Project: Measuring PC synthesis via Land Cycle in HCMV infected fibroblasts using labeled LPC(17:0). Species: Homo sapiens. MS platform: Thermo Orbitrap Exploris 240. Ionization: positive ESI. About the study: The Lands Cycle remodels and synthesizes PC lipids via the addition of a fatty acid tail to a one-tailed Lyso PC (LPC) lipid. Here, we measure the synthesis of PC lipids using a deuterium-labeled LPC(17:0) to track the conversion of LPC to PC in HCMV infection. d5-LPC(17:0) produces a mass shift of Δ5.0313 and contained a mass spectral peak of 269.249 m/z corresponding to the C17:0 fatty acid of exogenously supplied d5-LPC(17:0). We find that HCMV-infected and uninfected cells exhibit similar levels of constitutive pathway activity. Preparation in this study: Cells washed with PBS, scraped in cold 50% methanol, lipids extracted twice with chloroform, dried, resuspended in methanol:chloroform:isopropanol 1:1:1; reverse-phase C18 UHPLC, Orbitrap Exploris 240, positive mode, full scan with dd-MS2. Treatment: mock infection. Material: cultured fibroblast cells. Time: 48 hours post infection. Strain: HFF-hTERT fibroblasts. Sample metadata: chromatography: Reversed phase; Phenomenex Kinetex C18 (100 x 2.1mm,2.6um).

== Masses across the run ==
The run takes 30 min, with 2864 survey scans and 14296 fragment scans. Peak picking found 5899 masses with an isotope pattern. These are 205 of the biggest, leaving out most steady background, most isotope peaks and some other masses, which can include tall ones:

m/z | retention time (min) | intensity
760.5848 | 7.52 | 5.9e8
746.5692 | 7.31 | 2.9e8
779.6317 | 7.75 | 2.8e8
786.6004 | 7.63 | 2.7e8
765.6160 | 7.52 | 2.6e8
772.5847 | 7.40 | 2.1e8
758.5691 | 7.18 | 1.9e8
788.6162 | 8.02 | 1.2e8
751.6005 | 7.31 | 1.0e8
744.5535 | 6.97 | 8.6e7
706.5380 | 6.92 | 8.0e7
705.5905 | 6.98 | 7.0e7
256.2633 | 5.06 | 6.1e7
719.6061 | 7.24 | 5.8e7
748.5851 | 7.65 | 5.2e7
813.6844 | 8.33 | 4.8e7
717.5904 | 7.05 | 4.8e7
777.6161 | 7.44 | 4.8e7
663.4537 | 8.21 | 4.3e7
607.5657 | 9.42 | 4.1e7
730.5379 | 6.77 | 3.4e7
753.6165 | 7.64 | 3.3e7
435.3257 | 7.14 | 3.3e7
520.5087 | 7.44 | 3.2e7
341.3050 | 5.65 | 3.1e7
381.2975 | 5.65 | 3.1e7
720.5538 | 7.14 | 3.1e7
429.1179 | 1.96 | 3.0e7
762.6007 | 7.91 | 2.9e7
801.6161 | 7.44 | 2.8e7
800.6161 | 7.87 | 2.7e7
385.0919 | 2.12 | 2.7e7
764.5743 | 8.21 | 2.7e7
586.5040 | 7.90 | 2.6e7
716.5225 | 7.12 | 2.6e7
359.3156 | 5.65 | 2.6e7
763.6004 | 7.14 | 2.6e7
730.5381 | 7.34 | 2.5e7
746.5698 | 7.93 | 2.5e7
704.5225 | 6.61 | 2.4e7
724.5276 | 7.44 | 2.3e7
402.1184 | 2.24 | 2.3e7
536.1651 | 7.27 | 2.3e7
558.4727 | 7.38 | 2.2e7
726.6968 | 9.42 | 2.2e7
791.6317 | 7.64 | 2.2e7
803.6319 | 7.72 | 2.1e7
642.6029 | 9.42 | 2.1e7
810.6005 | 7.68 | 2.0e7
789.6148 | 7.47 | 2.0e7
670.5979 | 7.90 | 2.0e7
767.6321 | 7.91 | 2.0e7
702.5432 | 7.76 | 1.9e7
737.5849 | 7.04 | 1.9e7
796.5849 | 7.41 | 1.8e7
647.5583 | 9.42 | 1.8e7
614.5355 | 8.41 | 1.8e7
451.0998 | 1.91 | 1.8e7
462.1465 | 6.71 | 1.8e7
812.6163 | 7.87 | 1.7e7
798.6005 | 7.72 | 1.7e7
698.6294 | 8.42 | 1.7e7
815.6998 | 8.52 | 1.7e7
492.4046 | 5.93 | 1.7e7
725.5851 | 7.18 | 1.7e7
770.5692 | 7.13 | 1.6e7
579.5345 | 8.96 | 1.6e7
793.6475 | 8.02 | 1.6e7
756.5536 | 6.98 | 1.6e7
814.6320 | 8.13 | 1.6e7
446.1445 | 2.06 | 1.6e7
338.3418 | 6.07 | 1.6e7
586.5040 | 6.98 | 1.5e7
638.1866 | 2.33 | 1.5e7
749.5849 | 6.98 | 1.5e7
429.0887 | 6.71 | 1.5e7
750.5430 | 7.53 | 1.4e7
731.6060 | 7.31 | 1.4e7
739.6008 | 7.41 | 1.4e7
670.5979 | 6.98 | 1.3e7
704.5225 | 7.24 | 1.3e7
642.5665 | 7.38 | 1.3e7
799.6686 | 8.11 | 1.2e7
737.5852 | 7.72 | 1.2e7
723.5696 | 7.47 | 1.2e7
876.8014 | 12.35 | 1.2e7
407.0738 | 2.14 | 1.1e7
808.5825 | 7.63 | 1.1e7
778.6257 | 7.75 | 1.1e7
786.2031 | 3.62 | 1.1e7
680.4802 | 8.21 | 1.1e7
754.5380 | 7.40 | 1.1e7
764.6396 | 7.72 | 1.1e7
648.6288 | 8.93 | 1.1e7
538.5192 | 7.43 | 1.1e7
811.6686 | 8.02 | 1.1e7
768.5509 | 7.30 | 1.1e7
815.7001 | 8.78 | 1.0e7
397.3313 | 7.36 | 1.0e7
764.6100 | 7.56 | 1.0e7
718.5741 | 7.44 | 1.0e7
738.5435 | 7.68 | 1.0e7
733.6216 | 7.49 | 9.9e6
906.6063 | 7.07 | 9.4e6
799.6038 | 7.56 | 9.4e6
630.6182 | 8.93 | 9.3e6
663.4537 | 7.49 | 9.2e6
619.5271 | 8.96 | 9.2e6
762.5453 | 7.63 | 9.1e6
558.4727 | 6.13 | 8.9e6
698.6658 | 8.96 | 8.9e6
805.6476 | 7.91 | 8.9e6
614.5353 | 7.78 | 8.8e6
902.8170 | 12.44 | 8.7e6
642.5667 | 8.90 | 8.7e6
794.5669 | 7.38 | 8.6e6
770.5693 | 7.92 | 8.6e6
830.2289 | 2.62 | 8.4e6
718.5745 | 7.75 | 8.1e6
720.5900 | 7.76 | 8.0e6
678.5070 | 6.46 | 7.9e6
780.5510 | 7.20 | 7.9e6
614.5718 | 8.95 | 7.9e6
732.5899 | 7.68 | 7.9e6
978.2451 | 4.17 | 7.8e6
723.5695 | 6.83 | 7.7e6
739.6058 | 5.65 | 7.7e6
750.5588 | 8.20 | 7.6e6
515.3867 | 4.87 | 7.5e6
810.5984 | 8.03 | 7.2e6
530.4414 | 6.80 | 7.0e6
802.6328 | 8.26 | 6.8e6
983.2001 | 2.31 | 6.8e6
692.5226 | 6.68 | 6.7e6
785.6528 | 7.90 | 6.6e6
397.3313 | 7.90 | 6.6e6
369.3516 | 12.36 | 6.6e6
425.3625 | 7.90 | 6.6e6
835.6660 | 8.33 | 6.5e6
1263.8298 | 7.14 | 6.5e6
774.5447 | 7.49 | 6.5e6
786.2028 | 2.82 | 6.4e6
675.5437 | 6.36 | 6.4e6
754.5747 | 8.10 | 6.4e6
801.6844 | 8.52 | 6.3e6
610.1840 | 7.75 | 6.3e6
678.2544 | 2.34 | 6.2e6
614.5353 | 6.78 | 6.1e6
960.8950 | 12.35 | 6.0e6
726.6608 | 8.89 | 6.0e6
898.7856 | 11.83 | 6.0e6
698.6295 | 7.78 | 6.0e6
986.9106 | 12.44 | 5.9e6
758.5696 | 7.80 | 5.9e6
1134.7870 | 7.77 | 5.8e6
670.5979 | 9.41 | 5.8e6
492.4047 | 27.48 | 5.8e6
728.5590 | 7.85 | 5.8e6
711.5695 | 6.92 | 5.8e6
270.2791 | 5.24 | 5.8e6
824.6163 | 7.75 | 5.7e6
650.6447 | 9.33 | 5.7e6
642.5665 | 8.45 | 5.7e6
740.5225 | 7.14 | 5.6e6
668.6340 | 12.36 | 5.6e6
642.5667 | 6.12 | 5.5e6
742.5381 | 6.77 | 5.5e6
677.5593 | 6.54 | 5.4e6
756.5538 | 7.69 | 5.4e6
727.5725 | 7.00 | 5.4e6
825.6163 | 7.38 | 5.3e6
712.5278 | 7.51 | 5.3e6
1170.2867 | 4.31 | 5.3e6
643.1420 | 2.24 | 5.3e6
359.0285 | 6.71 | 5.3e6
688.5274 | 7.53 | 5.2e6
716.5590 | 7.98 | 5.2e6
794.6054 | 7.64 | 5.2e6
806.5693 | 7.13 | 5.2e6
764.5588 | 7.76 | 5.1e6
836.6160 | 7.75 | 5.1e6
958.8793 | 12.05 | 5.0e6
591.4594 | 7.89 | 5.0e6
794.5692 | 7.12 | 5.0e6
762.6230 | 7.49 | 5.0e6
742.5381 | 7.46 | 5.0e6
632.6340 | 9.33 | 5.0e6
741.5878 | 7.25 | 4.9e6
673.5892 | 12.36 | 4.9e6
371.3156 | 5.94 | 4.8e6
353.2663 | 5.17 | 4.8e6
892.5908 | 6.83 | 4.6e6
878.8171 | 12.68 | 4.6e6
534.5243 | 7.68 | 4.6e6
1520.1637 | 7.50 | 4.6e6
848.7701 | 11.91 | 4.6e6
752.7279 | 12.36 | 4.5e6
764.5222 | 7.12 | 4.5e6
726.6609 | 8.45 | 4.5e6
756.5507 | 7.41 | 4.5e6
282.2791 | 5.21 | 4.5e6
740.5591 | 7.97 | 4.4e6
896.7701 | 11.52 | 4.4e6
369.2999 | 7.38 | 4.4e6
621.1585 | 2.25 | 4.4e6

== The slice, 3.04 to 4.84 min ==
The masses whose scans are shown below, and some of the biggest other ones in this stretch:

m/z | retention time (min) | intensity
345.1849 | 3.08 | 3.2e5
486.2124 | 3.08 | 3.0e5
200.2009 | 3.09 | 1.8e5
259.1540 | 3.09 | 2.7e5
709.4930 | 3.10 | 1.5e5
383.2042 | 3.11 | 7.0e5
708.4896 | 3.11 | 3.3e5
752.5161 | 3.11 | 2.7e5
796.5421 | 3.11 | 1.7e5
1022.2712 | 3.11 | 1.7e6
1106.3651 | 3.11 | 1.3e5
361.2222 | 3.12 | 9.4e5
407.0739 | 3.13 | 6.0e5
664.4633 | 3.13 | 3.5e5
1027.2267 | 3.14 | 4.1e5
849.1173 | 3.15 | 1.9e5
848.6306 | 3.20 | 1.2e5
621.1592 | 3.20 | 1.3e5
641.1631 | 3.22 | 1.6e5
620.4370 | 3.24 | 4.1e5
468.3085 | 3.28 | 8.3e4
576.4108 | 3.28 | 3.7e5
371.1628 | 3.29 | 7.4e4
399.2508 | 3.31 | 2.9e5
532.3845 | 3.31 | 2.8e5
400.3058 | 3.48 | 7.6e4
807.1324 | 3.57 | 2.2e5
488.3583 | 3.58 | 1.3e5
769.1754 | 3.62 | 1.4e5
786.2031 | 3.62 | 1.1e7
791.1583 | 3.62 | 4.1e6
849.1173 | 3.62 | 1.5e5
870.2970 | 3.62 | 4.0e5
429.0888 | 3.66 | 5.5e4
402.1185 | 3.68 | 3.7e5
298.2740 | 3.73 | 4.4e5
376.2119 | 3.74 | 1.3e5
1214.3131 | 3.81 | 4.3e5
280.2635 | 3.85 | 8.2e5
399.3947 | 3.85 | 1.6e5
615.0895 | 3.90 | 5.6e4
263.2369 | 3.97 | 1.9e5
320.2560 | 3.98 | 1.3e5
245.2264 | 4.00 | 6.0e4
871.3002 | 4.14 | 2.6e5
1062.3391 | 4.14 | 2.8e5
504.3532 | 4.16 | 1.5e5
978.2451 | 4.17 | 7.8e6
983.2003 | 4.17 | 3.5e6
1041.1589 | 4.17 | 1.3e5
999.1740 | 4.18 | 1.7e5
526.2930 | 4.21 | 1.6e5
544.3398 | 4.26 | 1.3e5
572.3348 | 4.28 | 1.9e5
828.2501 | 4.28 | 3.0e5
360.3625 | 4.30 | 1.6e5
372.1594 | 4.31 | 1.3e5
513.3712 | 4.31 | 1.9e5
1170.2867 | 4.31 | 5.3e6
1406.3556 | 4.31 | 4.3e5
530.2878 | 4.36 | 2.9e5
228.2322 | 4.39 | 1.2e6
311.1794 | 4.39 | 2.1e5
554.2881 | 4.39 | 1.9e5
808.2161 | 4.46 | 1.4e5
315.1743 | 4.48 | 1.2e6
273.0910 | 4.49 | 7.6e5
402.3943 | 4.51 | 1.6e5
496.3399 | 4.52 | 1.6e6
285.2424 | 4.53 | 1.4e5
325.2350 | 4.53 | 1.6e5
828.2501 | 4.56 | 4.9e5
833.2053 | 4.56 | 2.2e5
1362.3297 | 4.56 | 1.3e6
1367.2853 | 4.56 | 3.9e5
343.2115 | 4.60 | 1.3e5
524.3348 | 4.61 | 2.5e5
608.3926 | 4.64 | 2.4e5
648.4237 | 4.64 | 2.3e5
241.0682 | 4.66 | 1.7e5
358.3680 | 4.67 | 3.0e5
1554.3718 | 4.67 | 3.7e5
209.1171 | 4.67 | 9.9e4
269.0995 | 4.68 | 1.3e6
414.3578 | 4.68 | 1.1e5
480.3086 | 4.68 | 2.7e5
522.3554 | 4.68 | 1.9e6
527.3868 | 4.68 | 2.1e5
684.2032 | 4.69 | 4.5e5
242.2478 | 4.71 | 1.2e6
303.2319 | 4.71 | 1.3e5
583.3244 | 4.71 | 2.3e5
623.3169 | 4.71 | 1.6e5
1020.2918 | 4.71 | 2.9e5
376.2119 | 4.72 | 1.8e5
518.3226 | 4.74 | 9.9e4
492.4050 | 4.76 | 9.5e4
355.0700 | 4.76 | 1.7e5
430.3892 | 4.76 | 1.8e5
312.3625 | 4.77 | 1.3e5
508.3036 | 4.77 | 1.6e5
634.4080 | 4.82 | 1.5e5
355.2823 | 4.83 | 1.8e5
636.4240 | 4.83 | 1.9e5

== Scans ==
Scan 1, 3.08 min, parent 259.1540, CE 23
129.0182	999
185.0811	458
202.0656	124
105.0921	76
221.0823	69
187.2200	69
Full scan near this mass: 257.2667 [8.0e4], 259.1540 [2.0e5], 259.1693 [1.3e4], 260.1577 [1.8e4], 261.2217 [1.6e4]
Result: Ion C13H23O5+, likely [M+H]+ of C13H22O5; structure open. (p = 0.91).
Chance of each structure for C13H22O5 [M+H]+:
dibutyl 3-oxopentanedioate, CCCCOC(=O)CC(=O)CC(=O)OCCCC, p=0.08
dibutyl 2-acetylpropanedioate, CCCCOC(=O)C(C(C)=O)C(=O)OCCCC, p=0.04
something else, p=0.88

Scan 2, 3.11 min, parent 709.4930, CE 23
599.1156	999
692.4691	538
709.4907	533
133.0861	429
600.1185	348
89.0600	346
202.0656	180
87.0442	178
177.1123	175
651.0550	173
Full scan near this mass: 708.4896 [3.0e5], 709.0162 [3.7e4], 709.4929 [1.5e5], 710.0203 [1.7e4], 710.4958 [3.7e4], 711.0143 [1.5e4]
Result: Ion formula probably C36H70NO12+. The selected precursor is its M+1 isotope peak.

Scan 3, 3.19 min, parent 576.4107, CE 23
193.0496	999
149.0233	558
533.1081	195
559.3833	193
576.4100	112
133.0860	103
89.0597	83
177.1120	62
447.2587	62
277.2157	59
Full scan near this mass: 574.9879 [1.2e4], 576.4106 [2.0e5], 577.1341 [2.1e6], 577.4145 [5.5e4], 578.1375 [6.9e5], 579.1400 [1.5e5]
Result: Fragments: 559.3833 C30H55O9+, 193.0496 C10H9O4+, 149.0233 C8H5O3+, 133.0860 C6H13O3+. Ion C30H58NO9+, likely [M+NH4]+ of C30H54O9; structure open. (p = 0.98).
Chance of each structure for C30H54O9 [M+NH4]+:
Anapoe-X-114, CC(C)(C)CC(C)(C)c1ccc(OCCOCCOCCOCCOCCOCCOCCOCCO)cc1, p=0.48
CCCCCCCCc1ccc(OCCOCCOCCOCCOCCOCCOCCOCCO)cc1, p=0.04
something else, p=0.48

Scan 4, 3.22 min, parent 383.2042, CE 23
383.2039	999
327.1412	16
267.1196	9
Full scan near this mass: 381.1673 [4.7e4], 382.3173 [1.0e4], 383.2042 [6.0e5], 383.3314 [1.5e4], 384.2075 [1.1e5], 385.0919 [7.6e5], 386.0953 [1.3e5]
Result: [M+Na]+ of C18H32O7, probably Tributyl citrate, CCCCOC(=O)CC(O)(CC(=O)OCCCC)C(=O)OCCCC. A better scan would help confirm this. (p = 0.83).
Chance of each structure for C18H32O7 [M+Na]+:
Tributyl citrate, CCCCOC(=O)CC(O)(CC(=O)OCCCC)C(=O)OCCCC, p=0.83
something else, p=0.17

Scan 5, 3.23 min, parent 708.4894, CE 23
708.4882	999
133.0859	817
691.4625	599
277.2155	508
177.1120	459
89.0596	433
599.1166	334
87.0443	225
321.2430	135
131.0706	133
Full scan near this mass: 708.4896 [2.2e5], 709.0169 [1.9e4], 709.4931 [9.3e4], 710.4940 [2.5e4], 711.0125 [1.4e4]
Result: Fragments: 691.4625 C36H67O12+, 277.2155 C18H29O2+, 177.1120 C8H17O4+, 133.0859 C6H13O3+. Ion C36H70NO12+, likely [M+NH4]+ of C36H66O12; structure open. (p = 0.88).
Chance of each structure for C36H66O12 [M+NH4]+:
Octoxynol-11, CC(C)(C)CC(C)(C)c1ccc(OCCOCCOCCOCCOCCOCCOCCOCCOCCOCCOCCO)cc1, p=0.51
CCCCCCCCc1ccc(OCCOCCOCCOCCOCCOCCOCCOCCOCCOCCOCCO)cc1, p=0.11
something else, p=0.38

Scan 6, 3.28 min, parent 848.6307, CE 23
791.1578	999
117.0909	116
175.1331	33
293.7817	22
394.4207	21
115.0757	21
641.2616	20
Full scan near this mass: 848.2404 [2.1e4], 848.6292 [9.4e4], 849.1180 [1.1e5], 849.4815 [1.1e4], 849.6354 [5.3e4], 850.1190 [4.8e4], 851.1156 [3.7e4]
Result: Ion formula probably C42H90NO15+. Much of the strong signal is not assigned to this ion. The spectrum may be mixed.

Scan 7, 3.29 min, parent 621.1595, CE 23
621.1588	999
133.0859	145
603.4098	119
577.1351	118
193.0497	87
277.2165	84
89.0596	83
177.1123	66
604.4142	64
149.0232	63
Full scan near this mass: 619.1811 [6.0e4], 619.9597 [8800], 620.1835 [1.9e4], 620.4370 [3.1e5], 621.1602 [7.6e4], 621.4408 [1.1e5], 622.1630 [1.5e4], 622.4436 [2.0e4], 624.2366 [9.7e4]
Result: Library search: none. Formula: undetermined. The spectrum may be mixed.

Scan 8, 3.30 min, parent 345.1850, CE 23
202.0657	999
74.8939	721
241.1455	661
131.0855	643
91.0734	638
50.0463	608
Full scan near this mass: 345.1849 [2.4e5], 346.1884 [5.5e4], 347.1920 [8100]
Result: Ion formula C24H25O2+; adduct and structure open. A better scan would help confirm this. Much of the strong signal is not assigned to this ion.

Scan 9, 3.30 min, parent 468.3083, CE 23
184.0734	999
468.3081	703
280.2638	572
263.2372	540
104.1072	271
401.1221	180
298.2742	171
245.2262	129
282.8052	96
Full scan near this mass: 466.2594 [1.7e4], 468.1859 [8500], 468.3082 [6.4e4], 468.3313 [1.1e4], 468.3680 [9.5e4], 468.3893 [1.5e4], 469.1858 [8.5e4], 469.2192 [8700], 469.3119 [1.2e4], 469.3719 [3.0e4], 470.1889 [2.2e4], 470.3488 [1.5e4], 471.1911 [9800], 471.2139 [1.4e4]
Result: Fragments: 298.2742 C18H36NO2+, 280.2638 C18H34NO+, 245.2262 C18H29+, 184.0734 C5H15NO4P+, 104.1072 C5H14NO+. Ion formula C22H47NO7P+; adduct and structure open. (p = 1.00) Class: Glycerophospholipids.

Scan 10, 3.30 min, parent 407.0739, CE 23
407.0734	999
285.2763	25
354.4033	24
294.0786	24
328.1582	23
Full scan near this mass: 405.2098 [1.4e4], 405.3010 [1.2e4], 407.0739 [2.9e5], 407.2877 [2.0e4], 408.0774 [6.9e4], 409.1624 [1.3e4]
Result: Ion formula probably C20H16NaO8+. This ion alone may not settle the call.

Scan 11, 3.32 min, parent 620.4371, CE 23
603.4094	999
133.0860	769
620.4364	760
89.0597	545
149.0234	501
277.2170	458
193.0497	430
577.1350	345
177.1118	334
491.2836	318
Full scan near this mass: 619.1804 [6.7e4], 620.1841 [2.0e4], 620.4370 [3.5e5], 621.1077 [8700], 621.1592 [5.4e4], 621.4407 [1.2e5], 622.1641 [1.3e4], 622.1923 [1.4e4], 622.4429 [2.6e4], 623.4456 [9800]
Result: Assigned product ions: 603.4094 C32H59O10+, 133.0860 C6H13O3+, 89.0597 C4H9O2+. [M+NH4]+ of C32H58O10; best candidate, uncertain: Igepal CA, CC(C)(C)CC(C)(C)c1ccc(OCCOCCOCCOCCOCCOCCOCCOCCOCCO)cc1. (p = 0.63).
Chance of each structure for C32H58O10 [M+NH4]+:
Igepal CA, CC(C)(C)CC(C)(C)c1ccc(OCCOCCOCCOCCOCCOCCOCCOCCOCCO)cc1, p=0.63
CCCCCCCCc1ccc(OCCOCCOCCOCCOCCOCCOCCOCCOCCO)cc1, p=0.06
something else, p=0.31

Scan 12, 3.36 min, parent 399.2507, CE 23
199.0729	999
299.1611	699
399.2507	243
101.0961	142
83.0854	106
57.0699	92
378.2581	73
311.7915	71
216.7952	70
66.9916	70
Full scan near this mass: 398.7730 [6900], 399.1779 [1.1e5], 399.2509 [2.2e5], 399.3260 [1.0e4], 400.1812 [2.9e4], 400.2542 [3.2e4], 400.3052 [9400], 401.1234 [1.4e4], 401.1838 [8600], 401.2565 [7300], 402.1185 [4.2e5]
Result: Assigned ions: 299.1611 C12H28O6P+, 199.0729 C6H16O5P+. Putatively Tri(butoxyethyl)phosphate (C18H39O7P, [M+H]+): CCCCOCCOP(=O)(OCCOCCCC)OCCOCCCC

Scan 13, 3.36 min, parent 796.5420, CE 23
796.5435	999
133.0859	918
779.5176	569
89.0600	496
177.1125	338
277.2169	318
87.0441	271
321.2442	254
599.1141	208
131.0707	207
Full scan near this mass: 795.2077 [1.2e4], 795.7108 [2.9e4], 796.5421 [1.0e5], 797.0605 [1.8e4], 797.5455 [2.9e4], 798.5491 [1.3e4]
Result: Fragment formulas: 277.2169 C18H29O2+, 177.1125 C8H17O4+, 133.0859 C6H13O3+, 89.0600 C4H9O2+. Ion formula C40H78NO14+; adduct and structure open. (p = 0.90)

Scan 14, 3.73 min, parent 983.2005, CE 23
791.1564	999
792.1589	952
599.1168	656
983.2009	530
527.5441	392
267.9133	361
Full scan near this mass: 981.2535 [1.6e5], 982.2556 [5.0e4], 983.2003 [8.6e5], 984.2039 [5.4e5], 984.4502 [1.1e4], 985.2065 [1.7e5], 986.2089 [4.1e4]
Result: [M+Na]+ of C50H40O20, probably O=C1OCCOC(=O)c2ccc(cc2)C(=O)OCCOC(=O)c2ccc(cc2)C(=O)OCCOC(=O)c2ccc(cc2)C(=O)OCCOC(=O)c2ccc(cc2)C(=O)OCCOC(=O)c2ccc1cc2. This ion alone may not settle the call. (p = 0.75)

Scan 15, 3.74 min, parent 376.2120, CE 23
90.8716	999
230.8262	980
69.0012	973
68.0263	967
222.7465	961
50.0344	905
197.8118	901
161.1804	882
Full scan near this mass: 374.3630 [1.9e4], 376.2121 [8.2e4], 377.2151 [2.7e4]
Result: Ion formula probably C21H30NO5+. A better scan would help confirm this. Much of the strong signal is not assigned to this ion.

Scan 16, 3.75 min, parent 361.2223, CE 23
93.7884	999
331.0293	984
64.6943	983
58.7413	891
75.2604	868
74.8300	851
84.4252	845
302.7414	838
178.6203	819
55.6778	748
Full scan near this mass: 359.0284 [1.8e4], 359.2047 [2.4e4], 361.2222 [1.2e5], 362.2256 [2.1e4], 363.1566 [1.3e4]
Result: This mass peaks at the same time as that of scan 4, and the two masses fit one molecule, C18H32O7, as [M+Na]+ there and [M+H]+ here. That would make the ion C18H33O7+.

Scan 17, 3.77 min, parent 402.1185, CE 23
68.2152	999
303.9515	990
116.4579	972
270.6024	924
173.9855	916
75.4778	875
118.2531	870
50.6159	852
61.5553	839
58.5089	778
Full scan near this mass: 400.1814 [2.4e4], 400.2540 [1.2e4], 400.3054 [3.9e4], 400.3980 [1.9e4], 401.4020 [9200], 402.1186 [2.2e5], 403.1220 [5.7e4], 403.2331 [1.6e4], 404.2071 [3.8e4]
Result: Ion formula probably C20H20NO8+. This ion alone may not settle the call. Much of the strong signal is not assigned to this ion.

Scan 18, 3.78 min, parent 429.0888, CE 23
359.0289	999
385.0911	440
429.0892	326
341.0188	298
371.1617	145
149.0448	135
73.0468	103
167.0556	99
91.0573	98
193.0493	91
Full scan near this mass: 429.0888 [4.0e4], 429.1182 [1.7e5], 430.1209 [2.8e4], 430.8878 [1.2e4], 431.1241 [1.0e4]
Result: Reads as siloxane background ion. (p = 0.95) The spectrum may be mixed.

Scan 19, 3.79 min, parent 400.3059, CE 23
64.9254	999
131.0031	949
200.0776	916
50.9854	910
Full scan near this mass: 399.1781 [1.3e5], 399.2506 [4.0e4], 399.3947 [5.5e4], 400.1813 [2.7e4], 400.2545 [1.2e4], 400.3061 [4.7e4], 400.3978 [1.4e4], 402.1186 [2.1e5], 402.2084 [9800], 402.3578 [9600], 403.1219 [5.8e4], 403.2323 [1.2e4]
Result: Ion formula probably C22H42NO5+. The spectrum may be mixed.

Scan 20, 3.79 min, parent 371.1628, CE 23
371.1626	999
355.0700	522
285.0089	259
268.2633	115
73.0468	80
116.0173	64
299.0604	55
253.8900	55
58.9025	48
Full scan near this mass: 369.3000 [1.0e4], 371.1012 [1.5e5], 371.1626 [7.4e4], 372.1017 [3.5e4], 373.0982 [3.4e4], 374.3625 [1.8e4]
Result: Reads as siloxane background ion. (p = 0.95) The spectrum may be mixed.

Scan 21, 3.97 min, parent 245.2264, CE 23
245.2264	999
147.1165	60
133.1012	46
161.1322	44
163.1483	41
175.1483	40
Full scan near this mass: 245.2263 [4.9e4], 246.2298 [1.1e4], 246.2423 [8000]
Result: Assigned product ions: 161.1322 C12H17+, 147.1165 C11H15+, 133.1012 C10H13+. Ion formula C18H29+; adduct and structure open. Possibly formed in the source. (p = 1.00)

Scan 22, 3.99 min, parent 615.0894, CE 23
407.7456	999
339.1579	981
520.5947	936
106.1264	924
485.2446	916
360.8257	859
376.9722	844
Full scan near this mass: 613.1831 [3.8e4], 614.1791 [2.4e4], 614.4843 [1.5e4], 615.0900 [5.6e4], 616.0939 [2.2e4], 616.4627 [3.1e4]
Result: Ion formula probably C30H24KO12+. This ion alone may not settle the call. Much of the strong signal is not assigned to this ion.

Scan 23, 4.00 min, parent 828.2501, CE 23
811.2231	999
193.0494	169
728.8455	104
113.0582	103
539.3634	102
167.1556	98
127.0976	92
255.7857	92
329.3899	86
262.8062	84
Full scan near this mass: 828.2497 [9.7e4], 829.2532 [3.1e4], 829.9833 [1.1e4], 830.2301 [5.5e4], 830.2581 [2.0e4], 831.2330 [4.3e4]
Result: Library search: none. Formula: undetermined. Precursor loses NH3 to 811.2231.

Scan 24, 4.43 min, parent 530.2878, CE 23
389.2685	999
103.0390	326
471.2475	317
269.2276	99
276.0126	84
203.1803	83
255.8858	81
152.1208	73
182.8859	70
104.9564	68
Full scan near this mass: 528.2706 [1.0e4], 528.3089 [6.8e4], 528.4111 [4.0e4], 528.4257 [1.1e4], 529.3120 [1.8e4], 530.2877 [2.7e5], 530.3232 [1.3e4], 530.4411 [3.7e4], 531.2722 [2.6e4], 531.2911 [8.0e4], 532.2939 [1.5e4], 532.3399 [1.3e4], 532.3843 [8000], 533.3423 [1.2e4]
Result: Fragments: 389.2685 C24H37O4+, 203.1803 C15H23+, 103.0390 C4H7O3+. Ion formula C26H45NO8P+; adduct and structure open. (p = 0.97)

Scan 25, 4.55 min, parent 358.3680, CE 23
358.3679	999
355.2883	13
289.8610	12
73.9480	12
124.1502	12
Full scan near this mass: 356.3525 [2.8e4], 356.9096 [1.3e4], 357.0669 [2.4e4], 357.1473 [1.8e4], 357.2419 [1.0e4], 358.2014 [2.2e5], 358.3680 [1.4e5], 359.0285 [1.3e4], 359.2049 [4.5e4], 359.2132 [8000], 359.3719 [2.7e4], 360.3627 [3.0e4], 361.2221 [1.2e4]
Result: Ion formula probably C22H48NO2+. The spectrum may be mixed.

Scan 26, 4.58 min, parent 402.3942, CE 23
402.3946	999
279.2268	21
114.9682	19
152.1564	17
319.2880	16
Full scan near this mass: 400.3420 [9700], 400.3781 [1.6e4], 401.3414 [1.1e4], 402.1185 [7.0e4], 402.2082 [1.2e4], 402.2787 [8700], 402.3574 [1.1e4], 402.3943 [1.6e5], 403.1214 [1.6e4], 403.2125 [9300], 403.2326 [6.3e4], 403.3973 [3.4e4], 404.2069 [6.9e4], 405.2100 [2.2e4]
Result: Ion formula probably C24H52NO3+. A better scan would help confirm this.

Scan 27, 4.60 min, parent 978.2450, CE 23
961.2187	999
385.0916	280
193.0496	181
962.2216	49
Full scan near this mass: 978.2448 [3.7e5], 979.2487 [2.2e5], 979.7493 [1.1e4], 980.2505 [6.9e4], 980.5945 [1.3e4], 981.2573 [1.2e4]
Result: This mass peaks at the same time as that of scan 14, and the two masses fit one molecule, C50H40O20, as [M+Na]+ there and [M+NH4]+ here. Fragment formulas: 961.2187 C50H41O20+, 385.0916 C20H17O8+, 193.0496 C10H9O4+. [M+NH4]+ of C50H40O20, probably O=C1OCCOC(=O)c2ccc(cc2)C(=O)OCCOC(=O)c2ccc(cc2)C(=O)OCCOC(=O)c2ccc(cc2)C(=O)OCCOC(=O)c2ccc(cc2)C(=O)OCCOC(=O)c2ccc1cc2. (p = 0.80).
Chance of each structure for C50H40O20 [M+NH4]+:
O=C1OCCOC(=O)c2ccc(cc2)C(=O)OCCOC(=O)c2ccc(cc2)C(=O)OCCOC(=O)c2ccc(cc2)C(=O)OCCOC(=O)c2ccc(cc2)C(=O)OCCOC(=O)c2ccc1cc2, p=0.80
something else, p=0.20

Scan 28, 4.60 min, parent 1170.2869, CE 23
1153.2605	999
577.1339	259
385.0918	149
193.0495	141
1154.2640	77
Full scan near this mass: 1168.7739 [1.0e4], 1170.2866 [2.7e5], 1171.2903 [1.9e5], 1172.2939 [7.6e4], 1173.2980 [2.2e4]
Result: [M+NH4]+ of C60H48O24; best candidate, uncertain: O=C1OCCOC(=O)c2ccc(cc2)C(=O)OCCOC(=O)c2ccc(cc2)C(=O)OCCOC(=O)c2ccc(cc2)C(=O)OCCOC(=O)c2ccc(cc2)C(=O)OCCOC(=O)c2ccc(cc2)C(=O)OCCOC(=O)c2ccc1cc2. (p = 0.67).
Chance of each structure for C60H48O24 [M+NH4]+:
O=C1OCCOC(=O)c2ccc(cc2)C(=O)OCCOC(=O)c2ccc(cc2)C(=O)OCCOC(=O)c2ccc(cc2)C(=O)OCCOC(=O)c2ccc(cc2)C(=O)OCCOC(=O)c2ccc(cc2)C(=O)OCCOC(=O)c2ccc1cc2, p=0.67
something else, p=0.33

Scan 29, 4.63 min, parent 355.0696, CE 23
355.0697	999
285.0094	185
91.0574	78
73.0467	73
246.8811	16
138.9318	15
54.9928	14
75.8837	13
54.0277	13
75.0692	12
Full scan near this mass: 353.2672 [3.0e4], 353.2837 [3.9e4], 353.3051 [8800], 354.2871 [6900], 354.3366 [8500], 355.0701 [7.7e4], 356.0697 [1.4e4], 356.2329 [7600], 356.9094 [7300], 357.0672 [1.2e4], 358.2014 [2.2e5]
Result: Reads as siloxane background ion. (p = 0.95)

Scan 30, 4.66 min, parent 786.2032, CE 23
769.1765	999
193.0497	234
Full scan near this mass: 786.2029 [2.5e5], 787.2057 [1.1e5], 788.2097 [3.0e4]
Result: [M+NH4]+ of C40H32O16, probably O=C1OCCOC(=O)c2ccc(cc2)C(=O)OCCOC(=O)c2ccc(cc2)C(=O)OCCOC(=O)c2ccc(cc2)C(=O)OCCOC(=O)c2ccc1cc2. (p = 0.72).
Chance of each structure for C40H32O16 [M+NH4]+:
O=C1OCCOC(=O)c2ccc(cc2)C(=O)OCCOC(=O)c2ccc(cc2)C(=O)OCCOC(=O)c2ccc(cc2)C(=O)OCCOC(=O)c2ccc1cc2, p=0.72
something else, p=0.28

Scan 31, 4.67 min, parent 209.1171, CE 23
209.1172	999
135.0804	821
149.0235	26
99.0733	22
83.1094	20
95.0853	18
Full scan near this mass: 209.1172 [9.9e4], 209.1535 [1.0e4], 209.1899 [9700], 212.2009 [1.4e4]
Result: Ion C12H17O3+, likely [M+H]+ of C12H16O3; structure open. (p = 0.71)

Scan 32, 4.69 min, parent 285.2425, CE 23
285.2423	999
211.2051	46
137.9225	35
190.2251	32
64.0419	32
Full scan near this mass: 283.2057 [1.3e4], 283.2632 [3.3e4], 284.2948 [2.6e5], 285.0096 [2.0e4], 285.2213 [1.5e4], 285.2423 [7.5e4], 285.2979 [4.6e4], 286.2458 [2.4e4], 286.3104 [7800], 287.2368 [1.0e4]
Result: Ion formula probably C17H33O3+. The spectrum may be mixed.

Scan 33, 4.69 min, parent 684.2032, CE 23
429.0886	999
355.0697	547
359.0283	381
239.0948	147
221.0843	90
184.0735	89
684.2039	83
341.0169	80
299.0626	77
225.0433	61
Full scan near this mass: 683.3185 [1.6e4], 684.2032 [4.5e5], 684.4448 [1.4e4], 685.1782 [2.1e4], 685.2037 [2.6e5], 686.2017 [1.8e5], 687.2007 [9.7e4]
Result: Reads as siloxane background ion. (p = 0.95)

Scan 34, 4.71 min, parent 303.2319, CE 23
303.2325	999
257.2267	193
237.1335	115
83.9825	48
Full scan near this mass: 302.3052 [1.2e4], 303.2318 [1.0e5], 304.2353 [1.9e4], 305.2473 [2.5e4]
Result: Ion formula C20H31O2+; adduct and structure open. (p = 0.90)

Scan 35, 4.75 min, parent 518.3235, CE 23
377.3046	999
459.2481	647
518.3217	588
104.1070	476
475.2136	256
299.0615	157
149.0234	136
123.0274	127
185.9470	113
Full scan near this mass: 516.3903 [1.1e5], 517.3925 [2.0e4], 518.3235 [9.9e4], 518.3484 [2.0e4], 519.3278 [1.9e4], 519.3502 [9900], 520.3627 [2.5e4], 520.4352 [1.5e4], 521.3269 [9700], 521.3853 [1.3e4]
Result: Probably LPC 16:0, C24H50NO7P, as [M+Na]+. A better scan would help confirm this. (p = 0.73)

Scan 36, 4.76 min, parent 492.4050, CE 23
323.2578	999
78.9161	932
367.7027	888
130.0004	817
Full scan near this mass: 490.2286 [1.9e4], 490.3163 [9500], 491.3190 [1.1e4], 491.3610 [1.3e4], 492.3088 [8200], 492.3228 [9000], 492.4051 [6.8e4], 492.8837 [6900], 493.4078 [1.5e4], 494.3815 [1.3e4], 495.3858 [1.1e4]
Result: Ion formula probably C30H54NO4+. A better scan would help confirm this. Much of the strong signal is not assigned to this ion.

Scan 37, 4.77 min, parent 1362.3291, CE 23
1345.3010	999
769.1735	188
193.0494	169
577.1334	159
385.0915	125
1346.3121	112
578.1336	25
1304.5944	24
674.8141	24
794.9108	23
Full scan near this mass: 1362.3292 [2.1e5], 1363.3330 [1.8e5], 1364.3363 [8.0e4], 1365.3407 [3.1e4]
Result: Fragment formulas: 1345.3010 C70H57O28+, 193.0494 C10H9O4+. [M+NH4]+ of C70H56O28; a weak lead is O=C1OCCOC(=O)c2ccc(cc2)C(=O)OCCOC(=O)c2ccc(cc2)C(=O)OCCOC(=O)c2ccc(cc2)C(=O)OCCOC(=O)c2ccc(cc2)C(=O)OCCOC(=O)c2ccc(cc2)C(=O)OCCOC(=O)c2ccc(cc2)C(=O)OCCOC(=O)c2ccc1cc2 or something close to it. (p = 0.51).
Chance of each structure for C70H56O28 [M+NH4]+:
O=C1OCCOC(=O)c2ccc(cc2)C(=O)OCCOC(=O)c2ccc(cc2)C(=O)OCCOC(=O)c2ccc(cc2)C(=O)OCCOC(=O)c2ccc(cc2)C(=O)OCCOC(=O)c2ccc(cc2)C(=O)OCCOC(=O)c2ccc(cc2)C(=O)OCCOC(=O)c2ccc1cc2, p=0.18
something else, p=0.82

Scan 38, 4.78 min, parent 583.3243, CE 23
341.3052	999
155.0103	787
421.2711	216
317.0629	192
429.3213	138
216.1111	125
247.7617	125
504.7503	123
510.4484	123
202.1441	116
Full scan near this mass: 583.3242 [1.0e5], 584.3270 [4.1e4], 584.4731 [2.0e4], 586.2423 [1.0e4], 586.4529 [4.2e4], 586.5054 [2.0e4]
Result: Peaks explained: 421.2711 C21H42O6P+, 341.3052 C21H41O3+, 155.0103 C3H8O5P+. Probably LPI 18:0, C27H53O12P, as [M+H-H2O]+. (p = 0.80)

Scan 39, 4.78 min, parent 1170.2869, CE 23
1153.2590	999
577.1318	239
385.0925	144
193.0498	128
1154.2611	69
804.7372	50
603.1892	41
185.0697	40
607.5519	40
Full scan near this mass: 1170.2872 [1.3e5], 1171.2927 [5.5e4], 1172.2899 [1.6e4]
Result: [M+NH4]+ of C60H48O24; best candidate, uncertain: O=C1OCCOC(=O)c2ccc(cc2)C(=O)OCCOC(=O)c2ccc(cc2)C(=O)OCCOC(=O)c2ccc(cc2)C(=O)OCCOC(=O)c2ccc(cc2)C(=O)OCCOC(=O)c2ccc(cc2)C(=O)OCCOC(=O)c2ccc1cc2. (p = 0.67).
Chance of each structure for C60H48O24 [M+NH4]+:
O=C1OCCOC(=O)c2ccc(cc2)C(=O)OCCOC(=O)c2ccc(cc2)C(=O)OCCOC(=O)c2ccc(cc2)C(=O)OCCOC(=O)c2ccc(cc2)C(=O)OCCOC(=O)c2ccc(cc2)C(=O)OCCOC(=O)c2ccc1cc2, p=0.67
something else, p=0.33

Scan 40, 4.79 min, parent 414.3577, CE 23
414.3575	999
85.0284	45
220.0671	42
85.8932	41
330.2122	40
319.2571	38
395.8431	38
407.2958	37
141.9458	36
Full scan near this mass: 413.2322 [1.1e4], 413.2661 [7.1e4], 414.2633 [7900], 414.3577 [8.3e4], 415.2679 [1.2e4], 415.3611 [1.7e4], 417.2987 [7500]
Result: Ion formula probably C24H48NO4+.

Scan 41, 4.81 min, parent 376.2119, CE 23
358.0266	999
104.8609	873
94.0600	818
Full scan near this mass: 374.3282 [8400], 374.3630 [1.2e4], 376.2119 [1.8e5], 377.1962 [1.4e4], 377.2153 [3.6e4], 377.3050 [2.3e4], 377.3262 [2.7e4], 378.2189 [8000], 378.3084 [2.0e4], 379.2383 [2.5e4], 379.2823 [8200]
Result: Ion formula probably C21H30NO5+. A better scan would help confirm this. Much of the strong signal is not assigned to this ion.

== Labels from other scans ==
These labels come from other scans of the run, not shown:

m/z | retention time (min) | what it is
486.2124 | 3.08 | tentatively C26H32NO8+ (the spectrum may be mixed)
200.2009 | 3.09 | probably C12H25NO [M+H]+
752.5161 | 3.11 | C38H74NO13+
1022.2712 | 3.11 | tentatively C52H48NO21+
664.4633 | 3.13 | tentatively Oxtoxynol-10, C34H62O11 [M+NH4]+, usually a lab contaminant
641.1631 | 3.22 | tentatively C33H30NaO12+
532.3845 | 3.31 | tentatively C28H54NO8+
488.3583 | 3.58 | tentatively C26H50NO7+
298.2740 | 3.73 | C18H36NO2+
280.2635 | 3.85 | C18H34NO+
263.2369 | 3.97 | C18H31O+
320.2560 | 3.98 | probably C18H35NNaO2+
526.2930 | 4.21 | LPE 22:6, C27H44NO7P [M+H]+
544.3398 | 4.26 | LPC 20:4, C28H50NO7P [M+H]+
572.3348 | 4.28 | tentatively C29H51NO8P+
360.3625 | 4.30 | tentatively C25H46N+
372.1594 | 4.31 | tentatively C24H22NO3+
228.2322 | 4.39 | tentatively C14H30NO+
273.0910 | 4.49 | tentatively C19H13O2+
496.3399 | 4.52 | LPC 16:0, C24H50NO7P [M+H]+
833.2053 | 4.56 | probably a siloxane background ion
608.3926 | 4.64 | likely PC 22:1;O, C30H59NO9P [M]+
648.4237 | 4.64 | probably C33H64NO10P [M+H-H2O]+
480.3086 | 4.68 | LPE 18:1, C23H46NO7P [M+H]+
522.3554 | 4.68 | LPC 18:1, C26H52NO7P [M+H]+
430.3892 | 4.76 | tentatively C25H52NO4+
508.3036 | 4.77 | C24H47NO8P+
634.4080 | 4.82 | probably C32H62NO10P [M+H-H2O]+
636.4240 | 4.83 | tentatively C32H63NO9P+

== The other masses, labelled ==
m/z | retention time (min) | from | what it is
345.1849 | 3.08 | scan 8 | probably C24H25O2+ (the spectrum may be mixed)
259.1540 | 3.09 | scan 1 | probably C13H22O5 [M+H]+
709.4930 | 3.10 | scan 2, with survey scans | probably an isotope peak of 708.4896
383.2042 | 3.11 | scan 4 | likely Tributyl citrate, C18H32O7 [M+Na]+, usually a lab contaminant
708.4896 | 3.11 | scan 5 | probably C36H66O12 [M+NH4]+
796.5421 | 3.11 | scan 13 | C40H78NO14+
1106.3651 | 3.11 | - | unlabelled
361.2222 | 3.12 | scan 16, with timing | probably [M+H]+ of the molecule that gives 383.2042 (likely Tributyl citrate), usually a lab contaminant
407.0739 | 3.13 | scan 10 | tentatively C20H16NaO8+
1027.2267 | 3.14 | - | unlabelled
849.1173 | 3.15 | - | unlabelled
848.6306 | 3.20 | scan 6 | tentatively C42H90NO15+ (the spectrum may be mixed)
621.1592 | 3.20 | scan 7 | unlabelled
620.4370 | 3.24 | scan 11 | tentatively Igepal CA, C32H58O10 [M+NH4]+, usually a lab contaminant
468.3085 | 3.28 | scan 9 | C22H47NO7P+
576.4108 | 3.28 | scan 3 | probably C30H54O9 [M+NH4]+
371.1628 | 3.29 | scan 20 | probably a siloxane background ion
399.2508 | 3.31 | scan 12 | putatively Tri(butoxyethyl)phosphate, C18H39O7P [M+H]+, usually a lab contaminant
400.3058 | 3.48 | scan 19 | tentatively C22H42NO5+ (the spectrum may be mixed)
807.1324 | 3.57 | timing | probably [M+K]+ of the molecule that gives 786.2031 (C40H32O16), usually a lab contaminant
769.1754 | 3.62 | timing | probably [M+H]+ of the molecule that gives 786.2031 (C40H32O16), usually a lab contaminant
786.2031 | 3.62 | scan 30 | likely O=C1OCCOC(=O)c2ccc(cc2)C(=O)OCCOC(=O)c2ccc(cc2)C(=O)OCCOC(=O)c2ccc(cc2)C(=O)OCCOC(=O)c2ccc1cc2, C40H32O16 [M+NH4]+, usually a lab contaminant
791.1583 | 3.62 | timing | probably [M+Na]+ of the molecule that gives 786.2031 (C40H32O16), usually a lab contaminant
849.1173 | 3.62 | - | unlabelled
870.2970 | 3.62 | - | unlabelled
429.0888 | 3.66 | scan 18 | probably a siloxane background ion
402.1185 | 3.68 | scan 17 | tentatively C20H20NO8+ (the spectrum may be mixed)
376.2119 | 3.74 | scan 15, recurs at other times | tentatively C21H30NO5+ (the spectrum may be mixed) (perhaps background, or a peak's tail)
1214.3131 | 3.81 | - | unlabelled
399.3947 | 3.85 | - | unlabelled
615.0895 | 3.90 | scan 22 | tentatively C30H24KO12+ (the spectrum may be mixed)
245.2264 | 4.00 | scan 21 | C18H29+
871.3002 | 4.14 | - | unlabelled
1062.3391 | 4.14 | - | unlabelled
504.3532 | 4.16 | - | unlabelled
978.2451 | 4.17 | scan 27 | likely O=C1OCCOC(=O)c2ccc(cc2)C(=O)OCCOC(=O)c2ccc(cc2)C(=O)OCCOC(=O)c2ccc(cc2)C(=O)OCCOC(=O)c2ccc(cc2)C(=O)OCCOC(=O)c2ccc1cc2, C50H40O20 [M+NH4]+, usually a lab contaminant
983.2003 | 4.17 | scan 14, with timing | probably [M+Na]+ of the molecule that gives 978.2451 (C50H40O20), usually a lab contaminant
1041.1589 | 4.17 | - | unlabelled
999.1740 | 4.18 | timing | probably [M+K]+ of the molecule that gives 978.2451 (C50H40O20), usually a lab contaminant
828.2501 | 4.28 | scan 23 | unlabelled
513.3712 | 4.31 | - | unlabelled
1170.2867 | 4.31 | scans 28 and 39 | tentatively O=C1OCCOC(=O)c2ccc(cc2)C(=O)OCCOC(=O)c2ccc(cc2)C(=O)OCCOC(=O)c2ccc(cc2)C(=O)OCCOC(=O)c2ccc(cc2)C(=O)OCCOC(=O)c2ccc(cc2)C(=O)OCCOC(=O)c2ccc1cc2, C60H48O24 [M+NH4]+
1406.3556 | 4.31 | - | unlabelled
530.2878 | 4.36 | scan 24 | C26H45NO8P+
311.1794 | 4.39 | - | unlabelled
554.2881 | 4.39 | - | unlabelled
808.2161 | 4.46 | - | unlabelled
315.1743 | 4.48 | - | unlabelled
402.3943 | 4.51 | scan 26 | tentatively C24H52NO3+
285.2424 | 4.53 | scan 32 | tentatively C17H33O3+ (the spectrum may be mixed)
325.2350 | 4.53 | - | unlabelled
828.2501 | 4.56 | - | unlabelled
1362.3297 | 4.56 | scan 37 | tentatively O=C1OCCOC(=O)c2ccc(cc2)C(=O)OCCOC(=O)c2ccc(cc2)C(=O)OCCOC(=O)c2ccc(cc2)C(=O)OCCOC(=O)c2ccc(cc2)C(=O)OCCOC(=O)c2ccc(cc2)C(=O)OCCOC(=O)c2ccc(cc2)C(=O)OCCOC(=O)c2ccc1cc2 or an isomer, C70H56O28 [M+NH4]+
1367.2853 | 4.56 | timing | probably [M+Na]+ of the molecule that gives 1362.3297 (C70H56O28)
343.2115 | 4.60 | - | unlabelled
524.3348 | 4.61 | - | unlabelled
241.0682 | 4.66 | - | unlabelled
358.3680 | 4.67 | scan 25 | tentatively C22H48NO2+ (the spectrum may be mixed)
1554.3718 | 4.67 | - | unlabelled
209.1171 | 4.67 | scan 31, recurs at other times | probably C12H16O3 [M+H]+ (perhaps background, or a peak's tail)
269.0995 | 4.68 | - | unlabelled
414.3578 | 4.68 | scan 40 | tentatively C24H48NO4+
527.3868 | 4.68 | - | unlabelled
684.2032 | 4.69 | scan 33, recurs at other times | probably a siloxane background ion (perhaps background, or a peak's tail)
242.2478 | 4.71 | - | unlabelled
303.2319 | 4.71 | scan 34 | C20H31O2+
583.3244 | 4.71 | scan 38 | likely LPI 18:0, C27H53O12P [M+H-H2O]+
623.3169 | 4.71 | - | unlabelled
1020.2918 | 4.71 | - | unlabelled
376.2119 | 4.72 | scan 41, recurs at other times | tentatively C21H30NO5+ (the spectrum may be mixed) (perhaps background, or a peak's tail)
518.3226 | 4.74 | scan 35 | likely LPC 16:0, C24H50NO7P [M+Na]+
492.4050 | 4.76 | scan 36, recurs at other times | tentatively C30H54NO4+ (the spectrum may be mixed) (perhaps background, or a peak's tail)
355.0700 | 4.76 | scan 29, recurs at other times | probably a siloxane background ion (perhaps background, or a peak's tail)
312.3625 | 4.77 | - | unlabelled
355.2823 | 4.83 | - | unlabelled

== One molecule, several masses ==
- At 3.11 min, 2 masses probably come from one molecule, likely Tributyl citrate (C18H32O7), usually a lab contaminant: 383.2042 [M+Na]+ and 361.2222 [M+H]+.
- At 3.62 min, 4 masses probably come from one molecule, likely O=C1OCCOC(=O)c2ccc(cc2)C(=O)OCCOC(=O)c2ccc(cc2)C(=O)OCCOC(=O)c2ccc(cc2)C(=O)OCCOC(=O)c2ccc1cc2 (C40H32O16), usually a lab contaminant: 786.2031 [M+NH4]+, 769.1754 [M+H]+, 791.1583 [M+Na]+ and 807.1324 [M+K]+.
- At 4.17 min, 3 masses probably come from one molecule, likely O=C1OCCOC(=O)c2ccc(cc2)C(=O)OCCOC(=O)c2ccc(cc2)C(=O)OCCOC(=O)c2ccc(cc2)C(=O)OCCOC(=O)c2ccc(cc2)C(=O)OCCOC(=O)c2ccc1cc2 (C50H40O20), usually a lab contaminant: 978.2451 [M+NH4]+, 983.2003 [M+Na]+ and 999.1740 [M+K]+.
- At 4.56 min, 2 masses probably come from one molecule, tentatively O=C1OCCOC(=O)c2ccc(cc2)C(=O)OCCOC(=O)c2ccc(cc2)C(=O)OCCOC(=O)c2ccc(cc2)C(=O)OCCOC(=O)c2ccc(cc2)C(=O)OCCOC(=O)c2ccc(cc2)C(=O)OCCOC(=O)c2ccc(cc2)C(=O)OCCOC(=O)c2ccc1cc2 or an isomer (C70H56O28): 1362.3297 [M+NH4]+ and 1367.2853 [M+Na]+.